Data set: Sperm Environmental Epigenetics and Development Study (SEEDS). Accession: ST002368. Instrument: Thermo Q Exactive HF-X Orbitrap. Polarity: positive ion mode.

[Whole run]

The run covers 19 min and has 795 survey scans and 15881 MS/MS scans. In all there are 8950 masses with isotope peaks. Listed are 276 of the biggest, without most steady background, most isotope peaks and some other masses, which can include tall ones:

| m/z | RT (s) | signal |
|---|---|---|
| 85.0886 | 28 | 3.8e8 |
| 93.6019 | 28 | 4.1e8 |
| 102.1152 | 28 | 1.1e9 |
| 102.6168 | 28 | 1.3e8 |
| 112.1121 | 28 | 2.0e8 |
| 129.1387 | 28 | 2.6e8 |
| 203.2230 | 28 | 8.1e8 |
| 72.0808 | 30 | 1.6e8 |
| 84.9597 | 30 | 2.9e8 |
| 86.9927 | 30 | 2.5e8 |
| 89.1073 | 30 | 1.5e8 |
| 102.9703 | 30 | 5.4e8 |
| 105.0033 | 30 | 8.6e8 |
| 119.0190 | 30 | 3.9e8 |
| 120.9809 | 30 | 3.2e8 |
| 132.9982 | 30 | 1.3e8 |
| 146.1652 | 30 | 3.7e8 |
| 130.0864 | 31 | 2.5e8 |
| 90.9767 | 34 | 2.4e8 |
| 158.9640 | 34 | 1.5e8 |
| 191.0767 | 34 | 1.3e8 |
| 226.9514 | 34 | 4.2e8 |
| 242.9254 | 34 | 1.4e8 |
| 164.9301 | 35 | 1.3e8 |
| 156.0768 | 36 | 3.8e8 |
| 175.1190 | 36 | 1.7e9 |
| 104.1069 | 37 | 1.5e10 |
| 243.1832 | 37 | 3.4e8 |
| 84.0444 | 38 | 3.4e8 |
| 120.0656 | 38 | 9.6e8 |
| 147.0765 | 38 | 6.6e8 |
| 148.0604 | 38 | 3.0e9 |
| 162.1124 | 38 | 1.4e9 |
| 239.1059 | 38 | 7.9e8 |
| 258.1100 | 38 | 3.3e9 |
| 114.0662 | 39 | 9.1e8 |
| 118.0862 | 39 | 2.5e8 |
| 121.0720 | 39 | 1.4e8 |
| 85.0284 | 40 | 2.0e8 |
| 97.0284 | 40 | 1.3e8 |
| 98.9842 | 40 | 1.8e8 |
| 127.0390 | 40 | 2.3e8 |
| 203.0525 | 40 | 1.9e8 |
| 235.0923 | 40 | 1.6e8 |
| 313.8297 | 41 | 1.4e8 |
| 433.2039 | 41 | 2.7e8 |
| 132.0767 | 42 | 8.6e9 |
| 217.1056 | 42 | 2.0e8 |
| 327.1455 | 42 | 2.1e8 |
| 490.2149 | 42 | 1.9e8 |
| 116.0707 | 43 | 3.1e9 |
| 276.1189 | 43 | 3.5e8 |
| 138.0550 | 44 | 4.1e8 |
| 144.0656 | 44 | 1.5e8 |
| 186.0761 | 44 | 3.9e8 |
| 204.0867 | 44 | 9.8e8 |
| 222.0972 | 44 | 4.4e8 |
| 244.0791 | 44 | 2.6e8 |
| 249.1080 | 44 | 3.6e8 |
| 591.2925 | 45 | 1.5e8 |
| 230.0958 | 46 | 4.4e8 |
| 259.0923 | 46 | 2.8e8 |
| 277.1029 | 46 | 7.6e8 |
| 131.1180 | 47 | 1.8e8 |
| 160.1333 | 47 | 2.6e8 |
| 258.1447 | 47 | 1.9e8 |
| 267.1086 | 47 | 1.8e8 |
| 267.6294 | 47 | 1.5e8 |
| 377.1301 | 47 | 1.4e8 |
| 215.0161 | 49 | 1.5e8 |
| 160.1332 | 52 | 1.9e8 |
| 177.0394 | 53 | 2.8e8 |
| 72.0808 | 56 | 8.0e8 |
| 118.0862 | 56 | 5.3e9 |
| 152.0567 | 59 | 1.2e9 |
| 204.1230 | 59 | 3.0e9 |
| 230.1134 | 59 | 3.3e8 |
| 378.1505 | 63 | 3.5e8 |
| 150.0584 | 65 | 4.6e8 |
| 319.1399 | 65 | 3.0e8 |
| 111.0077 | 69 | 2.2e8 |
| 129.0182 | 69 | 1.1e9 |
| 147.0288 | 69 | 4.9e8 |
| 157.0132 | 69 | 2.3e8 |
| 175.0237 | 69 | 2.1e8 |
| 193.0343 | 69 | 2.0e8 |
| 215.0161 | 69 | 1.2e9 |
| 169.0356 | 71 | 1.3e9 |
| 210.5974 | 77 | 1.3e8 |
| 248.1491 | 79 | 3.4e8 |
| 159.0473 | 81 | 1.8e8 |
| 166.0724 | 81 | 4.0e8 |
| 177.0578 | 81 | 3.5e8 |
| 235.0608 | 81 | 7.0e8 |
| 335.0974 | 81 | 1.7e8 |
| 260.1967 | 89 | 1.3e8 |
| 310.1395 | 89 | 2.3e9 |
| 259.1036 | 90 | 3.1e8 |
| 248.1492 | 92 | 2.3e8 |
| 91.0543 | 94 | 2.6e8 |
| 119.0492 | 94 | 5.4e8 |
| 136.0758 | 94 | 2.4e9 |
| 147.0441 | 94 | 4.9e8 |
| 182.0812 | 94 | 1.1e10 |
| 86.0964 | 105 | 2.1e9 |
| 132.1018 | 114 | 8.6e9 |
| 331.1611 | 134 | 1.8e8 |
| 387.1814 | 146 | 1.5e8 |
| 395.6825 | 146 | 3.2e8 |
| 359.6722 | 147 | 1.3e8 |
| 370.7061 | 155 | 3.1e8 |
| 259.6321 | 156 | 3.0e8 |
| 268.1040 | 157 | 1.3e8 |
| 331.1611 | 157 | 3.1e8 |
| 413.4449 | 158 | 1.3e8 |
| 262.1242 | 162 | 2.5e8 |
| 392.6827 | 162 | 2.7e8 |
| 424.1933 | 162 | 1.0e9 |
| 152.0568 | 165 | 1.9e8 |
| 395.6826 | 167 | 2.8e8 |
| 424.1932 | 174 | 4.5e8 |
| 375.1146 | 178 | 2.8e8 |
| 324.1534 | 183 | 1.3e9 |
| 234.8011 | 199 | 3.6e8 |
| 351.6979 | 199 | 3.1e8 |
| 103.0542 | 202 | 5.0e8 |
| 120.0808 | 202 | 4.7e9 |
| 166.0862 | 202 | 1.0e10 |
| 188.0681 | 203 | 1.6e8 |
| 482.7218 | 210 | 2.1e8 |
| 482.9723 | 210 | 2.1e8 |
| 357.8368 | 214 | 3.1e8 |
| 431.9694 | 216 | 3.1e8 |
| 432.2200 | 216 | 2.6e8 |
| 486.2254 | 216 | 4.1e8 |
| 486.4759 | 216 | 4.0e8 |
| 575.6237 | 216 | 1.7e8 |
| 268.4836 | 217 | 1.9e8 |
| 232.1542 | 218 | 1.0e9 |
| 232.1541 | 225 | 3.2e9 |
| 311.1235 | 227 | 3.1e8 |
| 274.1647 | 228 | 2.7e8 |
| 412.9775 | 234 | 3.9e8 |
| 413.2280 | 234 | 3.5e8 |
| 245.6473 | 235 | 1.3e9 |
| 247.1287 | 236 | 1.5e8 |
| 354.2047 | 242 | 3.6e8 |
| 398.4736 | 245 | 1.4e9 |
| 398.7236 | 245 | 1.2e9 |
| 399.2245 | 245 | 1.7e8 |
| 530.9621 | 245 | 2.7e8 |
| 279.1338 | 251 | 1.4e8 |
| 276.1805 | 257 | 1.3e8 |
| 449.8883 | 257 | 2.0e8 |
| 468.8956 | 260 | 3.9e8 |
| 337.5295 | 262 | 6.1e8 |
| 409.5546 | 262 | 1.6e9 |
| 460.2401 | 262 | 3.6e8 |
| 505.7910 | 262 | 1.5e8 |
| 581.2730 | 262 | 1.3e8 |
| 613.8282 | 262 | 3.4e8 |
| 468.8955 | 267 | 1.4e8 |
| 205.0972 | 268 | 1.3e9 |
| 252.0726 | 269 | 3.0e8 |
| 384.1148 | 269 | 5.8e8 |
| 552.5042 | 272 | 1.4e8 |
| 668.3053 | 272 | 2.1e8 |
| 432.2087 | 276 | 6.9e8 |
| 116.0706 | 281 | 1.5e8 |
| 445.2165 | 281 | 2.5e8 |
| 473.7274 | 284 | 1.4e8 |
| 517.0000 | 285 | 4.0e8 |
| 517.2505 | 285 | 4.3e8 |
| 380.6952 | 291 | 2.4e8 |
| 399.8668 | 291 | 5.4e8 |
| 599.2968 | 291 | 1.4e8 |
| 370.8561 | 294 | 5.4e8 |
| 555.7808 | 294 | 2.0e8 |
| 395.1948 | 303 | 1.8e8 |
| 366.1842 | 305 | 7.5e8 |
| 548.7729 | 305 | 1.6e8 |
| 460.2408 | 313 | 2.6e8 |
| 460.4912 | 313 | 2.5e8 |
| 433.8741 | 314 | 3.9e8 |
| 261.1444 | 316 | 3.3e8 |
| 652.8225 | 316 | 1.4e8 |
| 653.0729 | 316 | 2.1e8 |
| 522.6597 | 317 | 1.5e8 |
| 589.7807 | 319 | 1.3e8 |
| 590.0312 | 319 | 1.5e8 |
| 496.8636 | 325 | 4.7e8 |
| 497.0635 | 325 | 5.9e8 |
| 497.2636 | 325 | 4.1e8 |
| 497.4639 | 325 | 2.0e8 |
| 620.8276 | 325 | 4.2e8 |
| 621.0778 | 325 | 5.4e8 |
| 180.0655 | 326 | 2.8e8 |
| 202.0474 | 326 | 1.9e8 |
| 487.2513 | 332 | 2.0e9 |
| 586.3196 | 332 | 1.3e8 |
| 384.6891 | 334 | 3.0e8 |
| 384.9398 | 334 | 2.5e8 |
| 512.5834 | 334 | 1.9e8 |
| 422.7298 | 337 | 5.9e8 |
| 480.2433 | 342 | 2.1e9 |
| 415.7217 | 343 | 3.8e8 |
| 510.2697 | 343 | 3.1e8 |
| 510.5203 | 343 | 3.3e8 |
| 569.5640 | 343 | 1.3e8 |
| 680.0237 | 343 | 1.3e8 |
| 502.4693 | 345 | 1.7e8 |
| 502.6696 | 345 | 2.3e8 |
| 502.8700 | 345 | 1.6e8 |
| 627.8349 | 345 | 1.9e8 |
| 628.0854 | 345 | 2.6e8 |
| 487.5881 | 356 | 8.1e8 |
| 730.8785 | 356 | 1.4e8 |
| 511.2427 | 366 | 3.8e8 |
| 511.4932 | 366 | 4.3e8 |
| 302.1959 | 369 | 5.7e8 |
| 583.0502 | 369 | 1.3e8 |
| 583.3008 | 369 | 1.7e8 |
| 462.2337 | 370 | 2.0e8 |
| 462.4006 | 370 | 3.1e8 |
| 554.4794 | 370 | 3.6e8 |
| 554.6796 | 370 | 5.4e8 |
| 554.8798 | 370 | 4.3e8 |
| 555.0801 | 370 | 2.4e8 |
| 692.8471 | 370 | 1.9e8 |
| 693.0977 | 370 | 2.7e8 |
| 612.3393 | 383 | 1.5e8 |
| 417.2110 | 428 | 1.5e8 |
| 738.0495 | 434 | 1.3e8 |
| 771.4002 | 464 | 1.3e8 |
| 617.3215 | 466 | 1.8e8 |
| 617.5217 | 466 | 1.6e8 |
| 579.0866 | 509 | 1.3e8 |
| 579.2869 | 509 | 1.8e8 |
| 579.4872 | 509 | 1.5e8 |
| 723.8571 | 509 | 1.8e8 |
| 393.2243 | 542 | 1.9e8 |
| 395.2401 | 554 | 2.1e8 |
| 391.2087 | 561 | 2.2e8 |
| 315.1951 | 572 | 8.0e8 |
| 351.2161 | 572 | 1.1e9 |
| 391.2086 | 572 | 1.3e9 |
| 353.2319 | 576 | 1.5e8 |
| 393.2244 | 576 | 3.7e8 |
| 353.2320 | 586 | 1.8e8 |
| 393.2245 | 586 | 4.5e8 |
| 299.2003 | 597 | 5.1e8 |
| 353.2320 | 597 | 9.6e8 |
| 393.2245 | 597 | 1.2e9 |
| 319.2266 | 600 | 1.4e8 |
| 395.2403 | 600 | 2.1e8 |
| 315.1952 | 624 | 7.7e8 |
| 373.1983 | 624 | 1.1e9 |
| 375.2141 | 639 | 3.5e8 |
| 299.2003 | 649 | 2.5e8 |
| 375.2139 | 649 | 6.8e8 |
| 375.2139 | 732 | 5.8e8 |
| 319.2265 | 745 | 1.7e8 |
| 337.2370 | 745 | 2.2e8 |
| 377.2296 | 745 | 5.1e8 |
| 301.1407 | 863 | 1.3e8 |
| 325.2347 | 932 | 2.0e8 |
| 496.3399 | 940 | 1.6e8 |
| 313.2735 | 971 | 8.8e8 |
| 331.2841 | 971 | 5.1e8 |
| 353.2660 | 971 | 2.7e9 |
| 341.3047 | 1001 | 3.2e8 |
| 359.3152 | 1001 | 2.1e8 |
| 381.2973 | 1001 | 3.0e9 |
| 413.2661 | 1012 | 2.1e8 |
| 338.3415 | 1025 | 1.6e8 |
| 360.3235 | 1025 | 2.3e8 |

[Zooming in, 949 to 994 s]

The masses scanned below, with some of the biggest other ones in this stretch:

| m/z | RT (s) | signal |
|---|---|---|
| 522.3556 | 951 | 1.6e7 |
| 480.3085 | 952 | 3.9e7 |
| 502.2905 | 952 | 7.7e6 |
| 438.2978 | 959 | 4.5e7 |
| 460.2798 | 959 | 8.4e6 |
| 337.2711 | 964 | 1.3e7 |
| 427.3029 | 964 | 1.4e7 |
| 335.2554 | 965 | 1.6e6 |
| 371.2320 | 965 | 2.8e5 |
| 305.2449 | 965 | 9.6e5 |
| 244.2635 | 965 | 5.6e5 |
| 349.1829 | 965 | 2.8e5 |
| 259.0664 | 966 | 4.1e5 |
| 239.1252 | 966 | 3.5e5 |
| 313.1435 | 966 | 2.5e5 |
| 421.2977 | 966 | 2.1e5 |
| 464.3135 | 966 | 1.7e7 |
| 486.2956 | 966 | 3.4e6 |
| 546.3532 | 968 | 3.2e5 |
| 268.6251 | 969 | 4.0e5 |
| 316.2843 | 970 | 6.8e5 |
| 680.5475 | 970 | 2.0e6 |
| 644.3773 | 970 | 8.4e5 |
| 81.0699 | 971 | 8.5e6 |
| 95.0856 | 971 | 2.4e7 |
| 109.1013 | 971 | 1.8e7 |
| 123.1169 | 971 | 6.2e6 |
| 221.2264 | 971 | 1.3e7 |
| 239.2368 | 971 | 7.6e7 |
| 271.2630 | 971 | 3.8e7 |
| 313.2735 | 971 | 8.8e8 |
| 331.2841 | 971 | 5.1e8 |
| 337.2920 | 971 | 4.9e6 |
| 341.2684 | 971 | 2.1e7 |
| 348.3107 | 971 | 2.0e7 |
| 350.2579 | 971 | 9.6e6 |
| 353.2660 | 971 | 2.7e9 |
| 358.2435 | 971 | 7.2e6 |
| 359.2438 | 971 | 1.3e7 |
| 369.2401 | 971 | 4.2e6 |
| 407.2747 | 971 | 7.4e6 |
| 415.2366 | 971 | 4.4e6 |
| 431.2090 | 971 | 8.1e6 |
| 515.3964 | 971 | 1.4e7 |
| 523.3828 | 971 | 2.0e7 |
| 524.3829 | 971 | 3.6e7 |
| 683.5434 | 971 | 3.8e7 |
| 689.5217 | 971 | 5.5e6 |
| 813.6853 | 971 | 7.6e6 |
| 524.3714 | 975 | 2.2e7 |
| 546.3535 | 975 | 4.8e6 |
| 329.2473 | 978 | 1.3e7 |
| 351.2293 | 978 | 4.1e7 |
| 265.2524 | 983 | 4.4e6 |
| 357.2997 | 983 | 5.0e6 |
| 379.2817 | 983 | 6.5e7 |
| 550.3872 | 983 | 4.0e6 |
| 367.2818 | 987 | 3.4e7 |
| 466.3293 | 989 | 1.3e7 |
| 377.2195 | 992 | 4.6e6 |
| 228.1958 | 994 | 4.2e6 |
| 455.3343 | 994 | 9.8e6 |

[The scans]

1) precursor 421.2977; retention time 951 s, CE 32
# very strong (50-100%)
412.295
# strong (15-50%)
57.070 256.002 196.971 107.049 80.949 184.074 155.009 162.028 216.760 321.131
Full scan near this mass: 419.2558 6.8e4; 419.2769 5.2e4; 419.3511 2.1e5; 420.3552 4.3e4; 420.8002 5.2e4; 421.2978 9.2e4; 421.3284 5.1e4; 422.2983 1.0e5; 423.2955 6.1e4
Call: Fragments with one fitting formula: 107.049 C7H7O+, 57.070 C4H9+. The spectrum may be mixed.

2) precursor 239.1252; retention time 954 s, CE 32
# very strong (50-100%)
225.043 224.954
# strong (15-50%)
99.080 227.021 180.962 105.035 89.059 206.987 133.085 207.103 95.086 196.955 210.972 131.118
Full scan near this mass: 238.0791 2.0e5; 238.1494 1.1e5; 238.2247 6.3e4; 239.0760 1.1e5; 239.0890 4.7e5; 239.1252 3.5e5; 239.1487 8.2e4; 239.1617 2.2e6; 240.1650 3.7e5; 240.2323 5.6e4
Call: Likely metal adduct ion. (p = 0.92) The spectrum may be mixed.

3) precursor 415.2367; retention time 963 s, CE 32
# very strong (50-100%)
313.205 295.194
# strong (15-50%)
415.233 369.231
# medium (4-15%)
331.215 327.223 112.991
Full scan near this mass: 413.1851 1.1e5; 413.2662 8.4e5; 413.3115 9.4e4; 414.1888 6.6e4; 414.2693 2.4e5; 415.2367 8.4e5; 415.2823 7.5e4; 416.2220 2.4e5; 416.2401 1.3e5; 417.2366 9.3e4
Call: Ranked ion formulas (unconfirmed): C19H35N4O4S+ 0.10. Losses from the precursor: CH2O2 to 369.231.

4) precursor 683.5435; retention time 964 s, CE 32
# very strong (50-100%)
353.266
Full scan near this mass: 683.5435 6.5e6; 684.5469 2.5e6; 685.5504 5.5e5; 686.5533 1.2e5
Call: Ion formula probably C38H76NaO8+. A better scan would help confirm this. (p = 0.80).
Assigned peaks: 353.266 = C19H38NaO4+

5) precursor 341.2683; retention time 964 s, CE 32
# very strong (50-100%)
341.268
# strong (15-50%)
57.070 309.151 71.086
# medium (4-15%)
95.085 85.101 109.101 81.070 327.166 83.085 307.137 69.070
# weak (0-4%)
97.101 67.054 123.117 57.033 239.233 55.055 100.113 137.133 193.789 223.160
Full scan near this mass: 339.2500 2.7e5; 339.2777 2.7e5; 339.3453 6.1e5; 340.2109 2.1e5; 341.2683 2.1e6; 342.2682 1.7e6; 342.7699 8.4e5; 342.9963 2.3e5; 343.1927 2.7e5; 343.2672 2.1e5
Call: Ion formula probably C20H37O4+. The call may need more than this one scan. (p = 0.82).
Assigned peaks: 55.055 = C4H7+; 57.033 = C3H5O+; 57.070 = C4H9+; 67.054 = C5H7+; 69.070 = C5H9+; 71.086 = C5H11+; 81.070 = C6H9+; 83.085 = C6H11+; 85.101 = C6H13+; 95.085 = C7H11+; 97.101 = C7H13+; 109.101 = C8H13+; 123.117 = C9H15+; 137.133 = C10H17+; 341.268 = precursor

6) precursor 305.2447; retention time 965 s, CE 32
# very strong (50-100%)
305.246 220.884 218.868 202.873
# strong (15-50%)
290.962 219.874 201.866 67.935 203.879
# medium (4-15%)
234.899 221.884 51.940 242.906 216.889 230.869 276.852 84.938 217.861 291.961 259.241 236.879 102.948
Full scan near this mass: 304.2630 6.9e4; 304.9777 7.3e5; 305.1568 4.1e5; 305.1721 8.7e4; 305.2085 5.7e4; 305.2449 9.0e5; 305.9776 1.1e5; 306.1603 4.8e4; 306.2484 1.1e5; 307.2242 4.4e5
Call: Ion formula C18H34NaO2+; adduct and structure open. This ion alone may not settle the call. Some main peaks are unassigned, so the spectrum may be mixed. The spectrum may be mixed.

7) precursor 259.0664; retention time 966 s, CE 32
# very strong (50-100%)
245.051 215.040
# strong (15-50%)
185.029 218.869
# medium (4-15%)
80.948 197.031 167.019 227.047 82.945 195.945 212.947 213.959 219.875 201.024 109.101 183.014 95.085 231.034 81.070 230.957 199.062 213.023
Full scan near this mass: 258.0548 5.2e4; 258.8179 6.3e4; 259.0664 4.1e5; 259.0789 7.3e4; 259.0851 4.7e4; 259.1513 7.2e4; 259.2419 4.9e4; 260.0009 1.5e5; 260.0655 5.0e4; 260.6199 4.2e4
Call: Unassigned.

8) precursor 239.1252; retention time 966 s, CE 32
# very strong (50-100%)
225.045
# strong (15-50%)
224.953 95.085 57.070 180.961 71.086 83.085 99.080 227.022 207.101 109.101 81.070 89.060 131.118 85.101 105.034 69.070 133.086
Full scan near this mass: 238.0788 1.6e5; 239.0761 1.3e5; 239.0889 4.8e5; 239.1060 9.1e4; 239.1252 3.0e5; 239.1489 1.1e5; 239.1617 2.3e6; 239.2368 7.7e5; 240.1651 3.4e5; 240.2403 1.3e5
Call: Likely metal adduct ion. A better scan would help confirm this. (p = 0.90) The spectrum may be mixed.

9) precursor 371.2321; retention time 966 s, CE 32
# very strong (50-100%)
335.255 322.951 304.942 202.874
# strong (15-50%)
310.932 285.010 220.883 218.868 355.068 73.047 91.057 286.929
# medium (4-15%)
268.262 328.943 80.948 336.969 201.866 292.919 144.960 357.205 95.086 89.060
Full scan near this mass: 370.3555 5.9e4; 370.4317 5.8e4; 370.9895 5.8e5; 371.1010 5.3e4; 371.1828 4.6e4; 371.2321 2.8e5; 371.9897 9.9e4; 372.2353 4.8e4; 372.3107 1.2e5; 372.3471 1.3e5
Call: Losses from the precursor: HCl to 335.255. Fragments with one fitting formula: 95.086 C7H11+, 89.060 C4H9O2+. The spectrum may be mixed.

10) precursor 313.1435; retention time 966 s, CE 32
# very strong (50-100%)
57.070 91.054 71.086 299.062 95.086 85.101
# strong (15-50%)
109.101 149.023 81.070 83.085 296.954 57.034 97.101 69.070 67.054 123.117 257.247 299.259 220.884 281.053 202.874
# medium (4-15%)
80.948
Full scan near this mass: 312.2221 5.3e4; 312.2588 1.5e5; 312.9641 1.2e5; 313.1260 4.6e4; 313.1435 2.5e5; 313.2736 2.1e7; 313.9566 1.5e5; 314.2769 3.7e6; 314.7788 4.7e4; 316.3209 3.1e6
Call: Fragments with one fitting formula: 123.117 C9H15+, 109.101 C8H13+, 97.101 C7H13+, 95.086 C7H11+, 91.054 C7H7+, 85.101 C6H13+, 83.085 C6H11+, 81.070 C6H9+, 71.086 C5H11+, 69.070 C5H9+, 67.054 C5H7+, 57.070 C4H9+, 57.034 C3H5O+. Possible markers: 91.054 (benzyl or tropylium). The spectrum may be mixed.

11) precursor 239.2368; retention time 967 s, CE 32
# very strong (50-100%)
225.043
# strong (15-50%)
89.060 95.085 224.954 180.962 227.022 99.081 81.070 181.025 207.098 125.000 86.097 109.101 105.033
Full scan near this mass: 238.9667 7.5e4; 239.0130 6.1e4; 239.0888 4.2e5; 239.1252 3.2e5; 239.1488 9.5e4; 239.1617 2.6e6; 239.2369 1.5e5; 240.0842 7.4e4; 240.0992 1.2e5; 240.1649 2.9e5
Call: Fragments with one fitting formula: 109.101 C8H13+, 99.081 C6H11O+, 95.085 C7H11+, 81.070 C6H9+. The spectrum may be mixed.

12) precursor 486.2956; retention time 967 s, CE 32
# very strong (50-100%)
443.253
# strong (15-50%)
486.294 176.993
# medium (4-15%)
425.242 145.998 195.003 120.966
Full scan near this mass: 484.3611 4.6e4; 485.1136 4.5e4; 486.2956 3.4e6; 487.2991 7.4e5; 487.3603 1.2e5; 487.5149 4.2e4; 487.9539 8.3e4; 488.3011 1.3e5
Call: [M+Na]+ of LPE O-18:2, C23H46NO6P. (p = 0.90).
Assigned peaks: 145.998 = C2H6NNaO3P+; 176.993 = C3H7NaO5P+; 195.003 = C3H9NaO6P+; 425.242 = C21H39NaO5P+ (loss of C2H7NO); 443.253 = C21H41NaO6P+ (loss of C2H5N); 486.294 = precursor

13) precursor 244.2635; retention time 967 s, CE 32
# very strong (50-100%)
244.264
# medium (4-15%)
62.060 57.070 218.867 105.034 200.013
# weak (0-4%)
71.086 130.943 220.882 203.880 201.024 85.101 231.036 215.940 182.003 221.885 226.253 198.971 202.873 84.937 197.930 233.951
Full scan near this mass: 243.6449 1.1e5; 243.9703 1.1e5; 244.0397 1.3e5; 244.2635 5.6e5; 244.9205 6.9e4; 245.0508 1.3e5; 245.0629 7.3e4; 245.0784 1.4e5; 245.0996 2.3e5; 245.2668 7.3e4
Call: C15H34NO+; most likely C15H33NO as [M+H]+. No structure assigned. The spectrum may be mixed.

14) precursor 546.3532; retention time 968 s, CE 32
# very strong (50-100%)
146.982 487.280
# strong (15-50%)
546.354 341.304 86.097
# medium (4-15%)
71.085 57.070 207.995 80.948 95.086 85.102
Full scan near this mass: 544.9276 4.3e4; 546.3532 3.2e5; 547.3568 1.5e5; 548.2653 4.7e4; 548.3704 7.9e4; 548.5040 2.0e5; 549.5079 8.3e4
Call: C26H54NNaO7P+; most likely C26H54NO7P as [M+Na]+. No structure assigned. (p = 0.98). Class: Glycerophospholipids.
Assigned peaks: 57.070 = C4H9+; 71.085 = C5H11+; 85.102 = C6H13+; 86.097 = C5H12N+; 95.086 = C7H11+; 146.982 = C2H5NaO4P+; 341.304 = C21H41O3+; 487.280 = C23H45NaO7P+ (loss of C3H9N); 546.354 = precursor

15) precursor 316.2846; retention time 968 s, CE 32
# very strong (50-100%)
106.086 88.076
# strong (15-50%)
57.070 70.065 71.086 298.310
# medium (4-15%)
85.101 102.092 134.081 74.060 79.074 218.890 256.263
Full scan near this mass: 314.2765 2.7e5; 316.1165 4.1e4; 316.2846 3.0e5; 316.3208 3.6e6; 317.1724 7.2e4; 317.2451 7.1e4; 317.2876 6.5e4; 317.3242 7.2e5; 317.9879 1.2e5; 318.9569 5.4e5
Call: C18H38NO3+; most likely C18H37NO3 as [M+H]+. No structure assigned. (p = 0.70) The spectrum may be mixed.
Assigned peaks: 57.070 = C4H9+; 70.065 = C4H8N+; 71.086 = C5H11+; 74.060 = C3H8NO+; 85.101 = C6H13+; 88.076 = C4H10NO+; 102.092 = C5H12NO+; 106.086 = C4H12NO2+; 134.081 = C5H12NO3+ (loss of C13H26); 256.263 = C16H34NO+ (loss of C2H4O2)
Ranked candidates for C18H37NO3 [M+H]+: 25% N,N-bis(2-hydroxyethyl)tetradecanamide, CCCCCCCCCCCCCC(=O)N(CCO)CCO; 75% none of these

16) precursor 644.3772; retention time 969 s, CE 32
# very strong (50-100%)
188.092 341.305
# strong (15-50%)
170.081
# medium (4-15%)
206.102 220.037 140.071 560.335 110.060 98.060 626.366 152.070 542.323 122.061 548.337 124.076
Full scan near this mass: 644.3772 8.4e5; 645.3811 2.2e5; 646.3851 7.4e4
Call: C29H59NO12P+; most likely C29H58NO12P as [M+H]+. No structure assigned. (p = 0.96). Class: Glycerophospholipids.
Assigned peaks: 98.060 = C5H8NO+; 110.060 = C6H8NO+; 122.061 = C7H8NO+; 124.076 = C7H10NO+; 140.071 = C7H10NO2+; 152.070 = C8H10NO2+; 170.081 = C8H12NO3+; 188.092 = C8H14NO4+; 206.102 = C8H16NO5+; 220.037 = C7H11NO5P+; 341.305 = C21H41O3+; 542.323 = C28H49NO7P+; 548.337 = C27H51NO8P+; 560.335 = C28H51NO8P+; 626.366 = C29H57NO11P+ (loss of H2O)
Ranked candidates for C29H58NO12P [M+H]+: 9% CCCCCCCCCCCCCCCCCC(=O)OCC(O)COP(=O)(O)OCCNCC1(O)OCC(O)C(O)C1O; 4% CCCCCCCCCCCCCCCCCC(=O)OC(CO)COP(=O)(O)OCCNCC1(O)OCC(O)C(O)C1O; 87% none of these

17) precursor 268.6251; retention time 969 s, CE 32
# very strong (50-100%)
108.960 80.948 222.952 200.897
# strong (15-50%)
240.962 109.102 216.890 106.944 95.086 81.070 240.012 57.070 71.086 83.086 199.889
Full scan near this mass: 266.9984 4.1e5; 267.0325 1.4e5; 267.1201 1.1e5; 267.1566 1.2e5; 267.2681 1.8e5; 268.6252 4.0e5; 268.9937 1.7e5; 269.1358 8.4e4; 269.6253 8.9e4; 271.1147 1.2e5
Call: Fragments with one fitting formula: 57.070 C4H9+.

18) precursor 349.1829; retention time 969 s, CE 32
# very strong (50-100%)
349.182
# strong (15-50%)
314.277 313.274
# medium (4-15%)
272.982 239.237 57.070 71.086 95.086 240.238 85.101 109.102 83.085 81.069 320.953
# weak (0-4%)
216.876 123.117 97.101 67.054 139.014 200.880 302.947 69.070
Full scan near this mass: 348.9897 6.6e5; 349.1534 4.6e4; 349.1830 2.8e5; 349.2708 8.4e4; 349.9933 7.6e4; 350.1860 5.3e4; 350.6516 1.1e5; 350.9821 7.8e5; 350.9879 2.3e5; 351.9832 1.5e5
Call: Fragments with one fitting formula: 139.014 C5H3N2O3+, 123.117 C9H15+, 109.102 C8H13+, 97.101 C7H13+, 95.086 C7H11+, 85.101 C6H13+, 83.085 C6H11+, 81.069 C6H9+, 71.086 C5H11+, 69.070 C5H9+, 67.054 C5H7+, 57.070 C4H9+. The spectrum may be mixed.

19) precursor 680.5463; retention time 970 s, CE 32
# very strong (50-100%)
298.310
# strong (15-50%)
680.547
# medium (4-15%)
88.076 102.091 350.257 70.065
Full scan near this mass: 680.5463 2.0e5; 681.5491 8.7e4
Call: Fragments with one fitting formula: 102.091 C5H12NO+, 88.076 C4H10NO+, 70.065 C4H8N+.

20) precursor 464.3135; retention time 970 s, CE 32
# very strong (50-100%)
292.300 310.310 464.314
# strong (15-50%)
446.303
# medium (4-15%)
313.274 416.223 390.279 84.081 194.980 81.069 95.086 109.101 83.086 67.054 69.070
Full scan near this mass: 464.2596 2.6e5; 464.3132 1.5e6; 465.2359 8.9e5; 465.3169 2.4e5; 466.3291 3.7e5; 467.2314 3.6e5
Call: Appears at about the same time as scan 12, and the two masses fit one molecule, C23H46NO6P, as [M+Na]+ there and [M+H]+ here. So this ion is probably C23H47NO6P+.
Assigned peaks: 67.054 = C5H7+; 69.070 = C5H9+; 81.069 = C6H9+; 83.086 = C6H11+; 84.081 = C5H10N+; 95.086 = C7H11+; 109.101 = C8H13+; 292.300 = C20H38N+ (loss of C3H9O6P); 310.310 = C20H40NO+ (loss of C3H7O5P); 313.274 = C19H37O3+ (loss of C4H10NO3P); 446.303 = C23H45NO5P+ (loss of H2O); 464.314 = precursor
Ranked candidates for C23H46NO6P [M+H]+: 13% CCCCCC=CCC=CCCCCCCCCNCCOP(=O)(O)OCC(O)CO (in silico); 87% none of these

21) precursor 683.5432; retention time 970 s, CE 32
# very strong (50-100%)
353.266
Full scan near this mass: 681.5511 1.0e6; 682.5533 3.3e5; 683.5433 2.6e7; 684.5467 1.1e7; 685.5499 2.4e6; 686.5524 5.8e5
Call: Ion formula probably C38H76NaO8+. A better scan would help confirm this. (p = 0.80).
Assigned peaks: 353.266 = C19H38NaO4+

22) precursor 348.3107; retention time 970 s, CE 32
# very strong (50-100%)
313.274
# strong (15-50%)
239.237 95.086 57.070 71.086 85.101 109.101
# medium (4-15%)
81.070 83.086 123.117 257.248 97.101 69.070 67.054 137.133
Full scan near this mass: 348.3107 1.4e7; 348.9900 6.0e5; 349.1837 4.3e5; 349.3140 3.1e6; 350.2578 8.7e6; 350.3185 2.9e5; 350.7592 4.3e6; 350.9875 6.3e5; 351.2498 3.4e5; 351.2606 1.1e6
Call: Level 3: C19H38O4 | [M+NH4]+ | MG 16:0 or isomer. Compound class: monoacylglycerol.
Assigned peaks: 71.086 = C5H11+; 81.070 = C6H9+; 83.086 = C6H11+; 85.101 = C6H13+; 95.086 = C7H11+; 97.101 = C7H13+; 109.101 = C8H13+; 123.117 = C9H15+; 137.133 = C10H17+; 239.237 = C16H31O+; 257.248 = C16H33O2+ (loss of C3H9NO2); 313.274 = C19H37O3+ (loss of H2O + NH3)

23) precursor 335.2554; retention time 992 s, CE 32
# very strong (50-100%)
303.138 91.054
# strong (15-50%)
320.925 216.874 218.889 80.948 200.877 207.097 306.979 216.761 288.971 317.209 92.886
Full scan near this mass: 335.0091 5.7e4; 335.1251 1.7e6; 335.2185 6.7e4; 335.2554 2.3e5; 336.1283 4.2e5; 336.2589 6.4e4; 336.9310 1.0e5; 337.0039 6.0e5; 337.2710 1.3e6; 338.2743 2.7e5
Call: Ion formula probably C19H36NaO3+. This ion alone may not settle the call. The spectrum may be mixed.

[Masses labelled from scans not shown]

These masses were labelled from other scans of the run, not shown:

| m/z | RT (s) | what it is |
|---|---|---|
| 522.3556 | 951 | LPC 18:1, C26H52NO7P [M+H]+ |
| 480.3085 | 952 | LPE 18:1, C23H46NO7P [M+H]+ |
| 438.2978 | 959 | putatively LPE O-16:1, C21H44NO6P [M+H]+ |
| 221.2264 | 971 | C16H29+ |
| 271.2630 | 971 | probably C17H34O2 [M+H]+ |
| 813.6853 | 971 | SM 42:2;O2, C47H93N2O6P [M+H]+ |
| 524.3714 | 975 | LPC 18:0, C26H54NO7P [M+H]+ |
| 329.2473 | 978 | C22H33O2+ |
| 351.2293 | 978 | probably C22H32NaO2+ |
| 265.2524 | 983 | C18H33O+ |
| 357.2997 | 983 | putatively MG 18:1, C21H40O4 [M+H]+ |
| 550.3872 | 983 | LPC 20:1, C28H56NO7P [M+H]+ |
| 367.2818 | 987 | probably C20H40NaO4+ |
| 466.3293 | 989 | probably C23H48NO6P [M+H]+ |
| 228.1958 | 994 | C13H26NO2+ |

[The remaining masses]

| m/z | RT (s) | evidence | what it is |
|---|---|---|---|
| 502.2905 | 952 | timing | probably [M+Na]+ of the molecule that gives 480.3085 (LPE 18:1) |
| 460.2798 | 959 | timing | probably [M+Na]+ of the molecule that gives 438.2978 (putatively LPE O-16:1) |
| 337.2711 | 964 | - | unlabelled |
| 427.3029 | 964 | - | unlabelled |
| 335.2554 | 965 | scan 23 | tentatively C19H36NaO3+ (the spectrum may be mixed) |
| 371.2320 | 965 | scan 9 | unlabelled |
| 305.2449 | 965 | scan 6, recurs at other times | probably C18H34NaO2+ (the spectrum may be mixed) (perhaps background, or a peak's tail) |
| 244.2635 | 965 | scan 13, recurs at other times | probably C15H33NO [M+H]+ (the spectrum may be mixed) (perhaps background, or a peak's tail) |
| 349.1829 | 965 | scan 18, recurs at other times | unlabelled (perhaps background, or a peak's tail) |
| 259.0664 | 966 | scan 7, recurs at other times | unlabelled (perhaps background, or a peak's tail) |
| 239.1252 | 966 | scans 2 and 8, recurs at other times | probably a metal adduct ion (perhaps background, or a peak's tail) |
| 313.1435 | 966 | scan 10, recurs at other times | unlabelled (perhaps background, or a peak's tail) |
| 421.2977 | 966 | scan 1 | unlabelled |
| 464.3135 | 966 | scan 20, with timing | probably [M+H]+ of the molecule that gives 486.2956 (LPE O-18:2) |
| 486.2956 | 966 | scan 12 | LPE O-18:2, C23H46NO6P [M+Na]+ |
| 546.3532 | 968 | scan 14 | probably C26H54NO7P [M+Na]+ |
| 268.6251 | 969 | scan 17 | unlabelled |
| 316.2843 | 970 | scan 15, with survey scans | probably an isotope peak of 313.2735, and not the ion that its scan alone suggests |
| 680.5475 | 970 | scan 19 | unlabelled |
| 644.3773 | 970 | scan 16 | probably C29H58NO12P [M+H]+ |
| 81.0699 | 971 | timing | probably an in-source fragment of the molecule that gives 348.3107 (tentatively MG 16:0 or an isomer) |
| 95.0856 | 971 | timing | probably an in-source fragment of the molecule that gives 348.3107 (tentatively MG 16:0 or an isomer) |
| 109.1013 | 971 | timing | probably an in-source fragment of the molecule that gives 348.3107 (tentatively MG 16:0 or an isomer) |
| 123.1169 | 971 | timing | probably an in-source fragment of the molecule that gives 341.2684 (tentatively C20H37O4+) |
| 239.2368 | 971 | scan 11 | unlabelled |
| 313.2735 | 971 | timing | probably [M+H-H2O]+ of the molecule that gives 348.3107 (tentatively MG 16:0 or an isomer) |
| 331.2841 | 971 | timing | probably [M+H]+ of the molecule that gives 348.3107 (tentatively MG 16:0 or an isomer) |
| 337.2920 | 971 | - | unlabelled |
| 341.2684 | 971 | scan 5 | tentatively C20H37O4+ |
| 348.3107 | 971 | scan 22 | tentatively MG 16:0 or an isomer, C19H38O4 [M+NH4]+ |
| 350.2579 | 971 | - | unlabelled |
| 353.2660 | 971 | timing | probably [M+Na]+ of the molecule that gives 348.3107 (tentatively MG 16:0 or an isomer) |
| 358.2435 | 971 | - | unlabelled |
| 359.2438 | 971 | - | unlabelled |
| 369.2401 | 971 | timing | probably [M+K]+ of the molecule that gives 348.3107 (tentatively MG 16:0 or an isomer) |
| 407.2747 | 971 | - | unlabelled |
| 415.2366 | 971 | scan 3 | unlabelled |
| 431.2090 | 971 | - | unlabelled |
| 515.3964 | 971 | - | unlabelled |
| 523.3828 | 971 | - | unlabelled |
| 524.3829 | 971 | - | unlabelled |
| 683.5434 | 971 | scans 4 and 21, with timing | probably [2M+Na]+ of the molecule that gives 348.3107 (tentatively MG 16:0 or an isomer) |
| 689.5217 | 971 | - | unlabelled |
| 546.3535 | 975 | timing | probably [M+Na]+ of the molecule that gives 524.3714 (LPC 18:0) |
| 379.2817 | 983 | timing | probably [M+Na]+ of the molecule that gives 357.2997 (putatively MG 18:1) |
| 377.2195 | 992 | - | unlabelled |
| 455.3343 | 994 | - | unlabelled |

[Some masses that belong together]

- At 952 s, 2 masses probably come from one molecule, LPE 18:1 (C23H46NO7P): 480.3085 [M+H]+ and 502.2905 [M+Na]+.
- At 959 s, 2 masses probably come from one molecule, putatively LPE O-16:1 (C21H44NO6P): 438.2978 [M+H]+ and 460.2798 [M+Na]+.
- At 966 s, 2 masses probably come from one molecule, LPE O-18:2 (C23H46NO6P): 486.2956 [M+Na]+ and 464.3135 [M+H]+.
- At 971 s, 9 masses probably come from one molecule, tentatively MG 16:0 or an isomer (C19H38O4): 348.3107 [M+NH4]+, 331.2841 [M+H]+, 353.2660 [M+Na]+, 369.2401 [M+K]+, 313.2735 [M+H-H2O]+, 683.5434 [2M+Na]+, 81.0699 fragment, 95.0856 fragment and 109.1013 fragment.
- At 975 s, 2 masses probably come from one molecule, LPC 18:0 (C26H54NO7P): 524.3714 [M+H]+ and 546.3535 [M+Na]+.
- At 983 s, 2 masses probably come from one molecule, putatively MG 18:1 (C21H40O4): 357.2997 [M+H]+ and 379.2817 [M+Na]+.